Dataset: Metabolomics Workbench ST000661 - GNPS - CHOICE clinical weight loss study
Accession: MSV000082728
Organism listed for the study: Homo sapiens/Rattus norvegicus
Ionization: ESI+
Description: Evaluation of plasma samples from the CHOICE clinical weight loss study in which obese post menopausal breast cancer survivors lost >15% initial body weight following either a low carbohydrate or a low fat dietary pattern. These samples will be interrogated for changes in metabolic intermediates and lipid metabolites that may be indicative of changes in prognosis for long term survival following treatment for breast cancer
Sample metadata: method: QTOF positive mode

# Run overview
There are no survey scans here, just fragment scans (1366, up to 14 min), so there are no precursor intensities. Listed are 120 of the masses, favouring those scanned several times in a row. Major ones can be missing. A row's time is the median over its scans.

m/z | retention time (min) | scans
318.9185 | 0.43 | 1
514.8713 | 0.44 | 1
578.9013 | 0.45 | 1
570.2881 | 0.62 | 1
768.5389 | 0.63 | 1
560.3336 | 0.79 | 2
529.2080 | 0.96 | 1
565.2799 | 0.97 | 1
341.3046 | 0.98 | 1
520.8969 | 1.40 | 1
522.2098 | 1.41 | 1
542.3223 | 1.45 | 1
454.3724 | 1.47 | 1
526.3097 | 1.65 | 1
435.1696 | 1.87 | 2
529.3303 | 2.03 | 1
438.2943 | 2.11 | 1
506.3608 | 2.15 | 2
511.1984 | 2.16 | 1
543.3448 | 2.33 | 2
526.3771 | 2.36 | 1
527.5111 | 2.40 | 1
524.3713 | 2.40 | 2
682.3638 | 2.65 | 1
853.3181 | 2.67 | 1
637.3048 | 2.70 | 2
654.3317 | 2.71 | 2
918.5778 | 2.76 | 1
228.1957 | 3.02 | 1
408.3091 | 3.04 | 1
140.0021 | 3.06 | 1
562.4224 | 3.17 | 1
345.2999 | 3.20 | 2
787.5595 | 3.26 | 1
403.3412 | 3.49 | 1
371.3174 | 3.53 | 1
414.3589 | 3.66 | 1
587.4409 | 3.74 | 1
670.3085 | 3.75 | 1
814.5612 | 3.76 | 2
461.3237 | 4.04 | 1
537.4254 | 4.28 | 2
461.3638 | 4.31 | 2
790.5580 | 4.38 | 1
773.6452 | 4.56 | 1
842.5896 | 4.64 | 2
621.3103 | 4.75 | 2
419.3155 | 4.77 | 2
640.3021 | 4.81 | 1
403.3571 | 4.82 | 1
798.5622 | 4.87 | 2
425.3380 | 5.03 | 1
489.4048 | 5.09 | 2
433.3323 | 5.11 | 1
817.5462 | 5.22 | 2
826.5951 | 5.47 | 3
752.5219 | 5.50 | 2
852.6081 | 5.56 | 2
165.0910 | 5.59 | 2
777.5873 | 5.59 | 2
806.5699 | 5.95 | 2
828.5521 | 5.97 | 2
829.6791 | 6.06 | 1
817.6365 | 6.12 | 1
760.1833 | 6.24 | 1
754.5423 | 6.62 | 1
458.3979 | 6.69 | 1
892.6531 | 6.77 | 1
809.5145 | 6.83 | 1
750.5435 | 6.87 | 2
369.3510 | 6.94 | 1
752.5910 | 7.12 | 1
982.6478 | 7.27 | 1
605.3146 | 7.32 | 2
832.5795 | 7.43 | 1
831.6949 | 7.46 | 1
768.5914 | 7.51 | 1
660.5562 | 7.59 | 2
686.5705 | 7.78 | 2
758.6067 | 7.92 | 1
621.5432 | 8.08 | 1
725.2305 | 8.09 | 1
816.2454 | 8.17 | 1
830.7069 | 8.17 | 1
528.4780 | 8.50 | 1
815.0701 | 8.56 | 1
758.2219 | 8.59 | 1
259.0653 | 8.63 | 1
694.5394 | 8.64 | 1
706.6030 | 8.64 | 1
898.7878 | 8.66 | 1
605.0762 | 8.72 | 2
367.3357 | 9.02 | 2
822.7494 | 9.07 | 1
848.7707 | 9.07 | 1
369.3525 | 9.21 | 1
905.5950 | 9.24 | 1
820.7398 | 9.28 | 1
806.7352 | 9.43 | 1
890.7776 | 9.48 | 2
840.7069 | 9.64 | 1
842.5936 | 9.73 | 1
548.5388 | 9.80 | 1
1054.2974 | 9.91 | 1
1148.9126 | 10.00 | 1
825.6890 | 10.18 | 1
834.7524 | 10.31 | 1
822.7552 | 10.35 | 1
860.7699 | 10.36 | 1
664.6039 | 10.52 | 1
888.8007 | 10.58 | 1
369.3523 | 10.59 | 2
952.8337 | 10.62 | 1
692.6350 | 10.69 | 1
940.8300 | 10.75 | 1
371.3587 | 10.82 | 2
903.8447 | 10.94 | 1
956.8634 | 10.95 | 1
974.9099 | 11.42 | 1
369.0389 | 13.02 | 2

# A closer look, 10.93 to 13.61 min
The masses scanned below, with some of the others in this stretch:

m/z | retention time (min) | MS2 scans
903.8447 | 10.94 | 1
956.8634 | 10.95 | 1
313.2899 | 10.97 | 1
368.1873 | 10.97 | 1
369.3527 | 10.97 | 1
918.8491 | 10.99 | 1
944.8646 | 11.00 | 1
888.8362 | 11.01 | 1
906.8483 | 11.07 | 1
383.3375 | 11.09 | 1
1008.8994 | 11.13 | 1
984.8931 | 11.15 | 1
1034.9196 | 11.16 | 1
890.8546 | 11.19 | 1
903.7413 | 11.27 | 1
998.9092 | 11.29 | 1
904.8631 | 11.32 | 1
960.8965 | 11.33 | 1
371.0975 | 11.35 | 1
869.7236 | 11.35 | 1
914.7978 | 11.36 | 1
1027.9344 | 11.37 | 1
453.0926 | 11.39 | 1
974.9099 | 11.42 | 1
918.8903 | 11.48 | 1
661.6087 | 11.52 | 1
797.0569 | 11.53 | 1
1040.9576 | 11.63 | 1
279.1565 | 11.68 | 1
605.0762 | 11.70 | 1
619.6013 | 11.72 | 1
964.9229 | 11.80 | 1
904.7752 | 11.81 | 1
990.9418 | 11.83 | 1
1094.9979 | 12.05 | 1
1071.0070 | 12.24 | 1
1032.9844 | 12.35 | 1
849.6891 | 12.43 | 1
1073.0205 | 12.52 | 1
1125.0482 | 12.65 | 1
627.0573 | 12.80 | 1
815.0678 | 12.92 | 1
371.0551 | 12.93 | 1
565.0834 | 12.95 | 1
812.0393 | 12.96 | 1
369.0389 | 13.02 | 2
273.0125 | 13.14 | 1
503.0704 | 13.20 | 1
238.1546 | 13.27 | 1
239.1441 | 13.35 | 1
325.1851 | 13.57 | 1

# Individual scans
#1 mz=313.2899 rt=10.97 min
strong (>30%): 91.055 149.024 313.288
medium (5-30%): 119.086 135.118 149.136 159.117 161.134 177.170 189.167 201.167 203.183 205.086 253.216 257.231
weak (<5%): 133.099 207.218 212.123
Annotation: By mass alone: 159.117 C12H15+, 119.086 C9H11+.

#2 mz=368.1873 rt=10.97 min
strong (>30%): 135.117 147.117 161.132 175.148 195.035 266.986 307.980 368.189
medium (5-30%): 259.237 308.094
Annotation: Tentative composition C22H26NO4+. This scan alone may not settle the call.

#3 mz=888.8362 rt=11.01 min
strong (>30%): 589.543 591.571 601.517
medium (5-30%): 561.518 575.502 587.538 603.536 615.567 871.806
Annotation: Ion formula C57H110NO5+; adduct and structure open. This scan alone may not settle the call.
Assigned peaks:
603.536 C39H71O4+
591.571 C39H75O3+
589.543 C38H71NO3+•
587.538 C39H71O3+
575.502 C37H67O4+

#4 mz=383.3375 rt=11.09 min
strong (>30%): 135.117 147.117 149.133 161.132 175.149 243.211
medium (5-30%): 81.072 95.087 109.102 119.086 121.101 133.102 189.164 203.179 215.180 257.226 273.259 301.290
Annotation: By mass alone: 161.132 C12H17+, 149.133 C11H17+, 147.117 C11H15+, 135.117 C10H15+, 133.102 C10H13+, 121.101 C9H13+, 119.086 C9H11+, 109.102 C8H13+.

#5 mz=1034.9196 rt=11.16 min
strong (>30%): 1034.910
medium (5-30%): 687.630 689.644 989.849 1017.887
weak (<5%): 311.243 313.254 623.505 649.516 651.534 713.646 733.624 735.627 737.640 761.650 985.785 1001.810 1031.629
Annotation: Tentative composition C67H120NO6+.
Assigned peaks:
1034.910 C67H120NO6+ precursor
1017.887 C67H117O6+ (loss of NH3)
761.650 C51H85O4+
735.627 C49H83O4+
713.646 C47H85O4+
689.644 C45H85O4+
687.630 C45H83O4+
651.534 C43H71O4+
623.505 C41H67O4+
313.254 C22H33O+

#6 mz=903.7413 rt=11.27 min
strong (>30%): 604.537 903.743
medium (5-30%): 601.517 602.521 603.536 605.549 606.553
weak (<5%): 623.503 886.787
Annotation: Tentative composition C59H99O6+. This ion alone may not settle the call.

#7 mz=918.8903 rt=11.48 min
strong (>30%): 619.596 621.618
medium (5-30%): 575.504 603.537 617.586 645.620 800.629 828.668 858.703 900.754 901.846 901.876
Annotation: Tentative composition C59H116NO5+.
Assigned peaks:
645.620 C43H81O3+
621.618 C41H81O3+
617.586 C41H77O3+

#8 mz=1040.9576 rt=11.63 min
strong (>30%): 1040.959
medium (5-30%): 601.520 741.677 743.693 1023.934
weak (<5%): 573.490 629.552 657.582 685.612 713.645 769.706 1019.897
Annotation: Tentative composition C67H126NO6+.
Assigned peaks:
1040.959 C67H126NO6+ precursor
1023.934 C67H123O6+ (loss of NH3)
769.706 C51H93O4+
743.693 C49H91O4+
741.677 C49H89O4+
713.645 C47H85O4+
685.612 C45H81O4+
657.582 C43H77O4+
629.552 C41H73O4+
601.520 C39H69O4+
573.490 C37H65O4+

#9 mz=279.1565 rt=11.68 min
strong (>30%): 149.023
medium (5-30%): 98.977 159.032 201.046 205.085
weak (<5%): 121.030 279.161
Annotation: Probably not a sample metabolite as such: calcium adduct ion, CaC10H27N2O4+.

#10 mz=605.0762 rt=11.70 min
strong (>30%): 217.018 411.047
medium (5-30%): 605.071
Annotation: Ranked ion formulas (unconfirmed): C19H26O20P+, score 0.10.

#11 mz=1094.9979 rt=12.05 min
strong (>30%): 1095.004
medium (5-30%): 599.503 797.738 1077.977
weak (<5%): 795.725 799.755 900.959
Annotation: Tentative composition C71H132NO6+.
Assigned peaks:
1095.004 C71H132NO6+ precursor
1077.977 C71H129O6+ (loss of NH3)
799.755 C53H99O4+
797.738 C53H97O4+
795.725 C53H95O4+

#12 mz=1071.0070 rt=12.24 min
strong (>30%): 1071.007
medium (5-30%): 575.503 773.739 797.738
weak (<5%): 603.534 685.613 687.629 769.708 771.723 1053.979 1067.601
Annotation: Tentative composition C69H132NO6+.
Assigned peaks:
1071.007 C69H132NO6+ precursor
1053.979 C69H129O6+ (loss of NH3)
797.738 C53H97O4+
773.739 C51H97O4+
771.723 C51H95O4+
769.708 C51H93O4+
687.629 C45H83O4+
685.613 C45H81O4+
603.534 C39H71O4+

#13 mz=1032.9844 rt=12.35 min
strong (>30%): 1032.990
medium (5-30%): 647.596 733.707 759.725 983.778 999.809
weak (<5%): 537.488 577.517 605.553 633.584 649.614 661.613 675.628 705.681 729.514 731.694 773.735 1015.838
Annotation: Tentative composition C66H130NO6+.
Assigned peaks:
1032.990 C66H130NO6+ precursor
773.735 C51H97O4+
759.725 C50H95O4+
733.707 C48H93O4+
731.694 C48H91O4+
705.681 C46H89O4+
675.628 C44H83O4+
661.613 C43H81O4+
649.614 C42H81O4+
647.596 C42H79O4+
633.584 C41H77O4+
605.553 C39H73O4+
577.517 C37H69O4+

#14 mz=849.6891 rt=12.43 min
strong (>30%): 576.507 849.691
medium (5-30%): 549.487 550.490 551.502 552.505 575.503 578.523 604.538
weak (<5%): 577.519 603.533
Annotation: Tentative composition C53H94NaO6+.

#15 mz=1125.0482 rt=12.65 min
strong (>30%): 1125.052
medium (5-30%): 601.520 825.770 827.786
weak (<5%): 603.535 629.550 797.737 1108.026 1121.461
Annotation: Tentative composition C73H138NO6+.
Assigned peaks:
1125.052 C73H138NO6+ precursor
1108.026 C73H135O6+ (loss of NH3)
827.786 C55H103O4+
825.770 C55H101O4+
797.737 C53H97O4+
629.550 C41H73O4+

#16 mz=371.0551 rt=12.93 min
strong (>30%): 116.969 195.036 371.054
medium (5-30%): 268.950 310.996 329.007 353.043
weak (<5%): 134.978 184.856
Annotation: Reads as metal adduct ion.

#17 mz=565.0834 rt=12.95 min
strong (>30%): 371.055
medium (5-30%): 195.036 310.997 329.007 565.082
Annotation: Ranked ion formulas (unconfirmed): C16H27N2O16P2+, score 0.18.

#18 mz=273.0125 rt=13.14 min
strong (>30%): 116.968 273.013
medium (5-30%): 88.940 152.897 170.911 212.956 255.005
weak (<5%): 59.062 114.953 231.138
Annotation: Reads as inorganic or metal-containing ion.

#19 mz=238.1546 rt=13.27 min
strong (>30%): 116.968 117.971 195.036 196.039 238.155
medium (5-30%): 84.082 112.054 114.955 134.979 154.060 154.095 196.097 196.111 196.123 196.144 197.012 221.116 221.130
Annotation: Mass differences fit C2H2O to 196.144. By mass alone: 84.082 C5H10N+.

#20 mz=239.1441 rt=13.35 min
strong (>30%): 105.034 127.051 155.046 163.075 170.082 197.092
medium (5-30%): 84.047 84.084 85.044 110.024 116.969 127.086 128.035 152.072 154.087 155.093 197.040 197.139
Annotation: Not annotated.

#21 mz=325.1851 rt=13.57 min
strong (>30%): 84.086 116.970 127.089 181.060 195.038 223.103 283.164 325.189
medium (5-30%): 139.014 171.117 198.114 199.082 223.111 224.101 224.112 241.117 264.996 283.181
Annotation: By mass alone: 139.014 C5H3N2O3+.

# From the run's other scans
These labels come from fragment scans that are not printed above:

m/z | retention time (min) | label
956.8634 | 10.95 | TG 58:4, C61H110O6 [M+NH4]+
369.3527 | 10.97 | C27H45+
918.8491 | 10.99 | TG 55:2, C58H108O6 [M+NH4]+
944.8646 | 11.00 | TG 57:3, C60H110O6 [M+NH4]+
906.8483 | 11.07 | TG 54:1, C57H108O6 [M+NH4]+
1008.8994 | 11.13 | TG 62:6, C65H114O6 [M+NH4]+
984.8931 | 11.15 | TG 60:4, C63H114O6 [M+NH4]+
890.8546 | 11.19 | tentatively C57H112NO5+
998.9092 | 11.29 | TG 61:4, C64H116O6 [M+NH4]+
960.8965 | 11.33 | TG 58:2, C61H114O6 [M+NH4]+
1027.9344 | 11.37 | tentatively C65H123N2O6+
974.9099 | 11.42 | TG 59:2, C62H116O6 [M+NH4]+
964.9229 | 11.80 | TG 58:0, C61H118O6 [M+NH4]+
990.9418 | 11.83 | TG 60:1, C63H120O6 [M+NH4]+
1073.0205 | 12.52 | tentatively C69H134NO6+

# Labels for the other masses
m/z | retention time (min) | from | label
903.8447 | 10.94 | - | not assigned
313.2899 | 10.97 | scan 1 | not assigned
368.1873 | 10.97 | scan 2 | tentatively C22H26NO4+
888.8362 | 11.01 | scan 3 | probably C57H110NO5+
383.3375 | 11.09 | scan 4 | not assigned
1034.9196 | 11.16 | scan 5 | tentatively C67H120NO6+
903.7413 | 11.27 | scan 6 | tentatively C59H99O6+
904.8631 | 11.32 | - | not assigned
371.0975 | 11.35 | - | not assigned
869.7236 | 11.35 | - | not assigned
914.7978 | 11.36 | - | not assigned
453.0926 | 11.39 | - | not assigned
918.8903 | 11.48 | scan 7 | tentatively C59H116NO5+
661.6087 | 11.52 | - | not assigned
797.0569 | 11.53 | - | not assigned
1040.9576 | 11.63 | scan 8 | tentatively C67H126NO6+
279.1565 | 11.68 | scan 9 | probably a calcium adduct ion
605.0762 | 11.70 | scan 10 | not assigned
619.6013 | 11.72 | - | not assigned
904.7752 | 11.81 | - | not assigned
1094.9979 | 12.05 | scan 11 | tentatively C71H132NO6+
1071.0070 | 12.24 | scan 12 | tentatively C69H132NO6+
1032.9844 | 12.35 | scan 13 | tentatively C66H130NO6+
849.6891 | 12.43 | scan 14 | tentatively C53H94NaO6+
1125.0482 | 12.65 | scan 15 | tentatively C73H138NO6+
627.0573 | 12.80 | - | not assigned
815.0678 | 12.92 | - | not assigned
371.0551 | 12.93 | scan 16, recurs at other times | probably a metal adduct ion (perhaps background, or a peak's tail)
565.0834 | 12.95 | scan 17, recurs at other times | not assigned (perhaps background, or a peak's tail)
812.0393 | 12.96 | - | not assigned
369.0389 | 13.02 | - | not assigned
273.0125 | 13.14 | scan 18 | probably an inorganic or metal-containing ion
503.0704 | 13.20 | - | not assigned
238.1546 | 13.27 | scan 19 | not assigned
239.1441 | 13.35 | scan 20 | not assigned
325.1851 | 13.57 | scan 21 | not assigned